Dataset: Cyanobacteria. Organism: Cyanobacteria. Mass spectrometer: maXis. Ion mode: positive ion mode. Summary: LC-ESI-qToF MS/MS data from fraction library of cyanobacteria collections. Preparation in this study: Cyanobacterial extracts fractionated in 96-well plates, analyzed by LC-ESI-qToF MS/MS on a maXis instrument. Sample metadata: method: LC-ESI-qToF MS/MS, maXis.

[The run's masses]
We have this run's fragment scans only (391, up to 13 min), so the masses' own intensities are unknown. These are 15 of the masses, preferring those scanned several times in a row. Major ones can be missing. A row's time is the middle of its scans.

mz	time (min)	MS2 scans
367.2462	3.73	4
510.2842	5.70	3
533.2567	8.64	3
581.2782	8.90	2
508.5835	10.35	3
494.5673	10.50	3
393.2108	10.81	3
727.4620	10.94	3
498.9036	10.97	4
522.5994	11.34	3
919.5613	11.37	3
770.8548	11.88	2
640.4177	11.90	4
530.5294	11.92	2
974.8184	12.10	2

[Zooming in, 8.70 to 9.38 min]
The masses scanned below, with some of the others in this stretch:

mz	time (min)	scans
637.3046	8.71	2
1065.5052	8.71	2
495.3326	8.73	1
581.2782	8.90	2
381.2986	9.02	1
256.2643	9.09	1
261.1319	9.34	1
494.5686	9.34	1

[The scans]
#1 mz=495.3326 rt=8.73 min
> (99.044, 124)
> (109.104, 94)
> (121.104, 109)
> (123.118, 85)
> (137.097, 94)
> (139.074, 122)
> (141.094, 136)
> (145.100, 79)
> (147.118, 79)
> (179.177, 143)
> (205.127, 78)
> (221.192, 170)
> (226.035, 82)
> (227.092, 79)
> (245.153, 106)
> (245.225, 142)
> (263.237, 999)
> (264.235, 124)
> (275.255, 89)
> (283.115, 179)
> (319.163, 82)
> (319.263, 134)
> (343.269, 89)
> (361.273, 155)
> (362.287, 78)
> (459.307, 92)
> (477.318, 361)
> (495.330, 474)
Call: Ion formula probably C28H47O7+.
Assigned peaks:
- 495.330 C28H47O7+ (precursor)
- 477.318 C28H45O6+ (loss of H2O)
- 459.307 C28H43O5+ (loss of 2 H2O)
- 361.273 C23H37O3+
- 319.263 C21H35O2+
- 283.115 C14H19O6+
- 275.255 C16H35O3+
- 263.237 C18H31O+
- 245.225 C18H29+
- 245.153 C16H21O2+
- 227.092 C11H15O5+
- 221.192 C15H25O+
- 179.177 C13H23+
- 147.118 C11H15+
- 145.100 C11H13+
- 139.074 C8H11O2+
- 137.097 C9H13O+
- 123.118 C9H15+
- 99.044 C5H7O2+

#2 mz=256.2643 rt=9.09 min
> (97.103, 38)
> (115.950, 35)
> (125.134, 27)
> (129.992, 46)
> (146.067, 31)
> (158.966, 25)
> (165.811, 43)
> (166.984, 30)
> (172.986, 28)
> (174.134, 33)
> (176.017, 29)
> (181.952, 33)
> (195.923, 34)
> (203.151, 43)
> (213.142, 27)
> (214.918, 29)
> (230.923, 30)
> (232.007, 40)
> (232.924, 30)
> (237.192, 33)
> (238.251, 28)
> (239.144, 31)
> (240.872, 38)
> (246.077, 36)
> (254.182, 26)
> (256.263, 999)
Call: Ion formula probably C16H34NO+. A better scan would help confirm this.

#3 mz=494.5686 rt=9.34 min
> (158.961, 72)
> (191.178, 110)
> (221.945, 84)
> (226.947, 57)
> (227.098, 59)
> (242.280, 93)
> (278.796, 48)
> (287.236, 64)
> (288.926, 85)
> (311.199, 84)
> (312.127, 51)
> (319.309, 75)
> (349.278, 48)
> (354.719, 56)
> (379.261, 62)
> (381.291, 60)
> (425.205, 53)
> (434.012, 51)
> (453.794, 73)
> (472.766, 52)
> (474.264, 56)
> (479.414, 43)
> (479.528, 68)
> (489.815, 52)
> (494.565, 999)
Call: Ion formula probably C34H72N+. A better scan would help confirm this.

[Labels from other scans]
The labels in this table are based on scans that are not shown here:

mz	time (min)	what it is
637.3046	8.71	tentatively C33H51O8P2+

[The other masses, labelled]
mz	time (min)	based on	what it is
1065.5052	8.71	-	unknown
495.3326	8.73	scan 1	tentatively C28H47O7+
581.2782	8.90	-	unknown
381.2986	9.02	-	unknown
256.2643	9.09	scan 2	tentatively C16H34NO+
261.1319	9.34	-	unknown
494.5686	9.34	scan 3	tentatively C34H72N+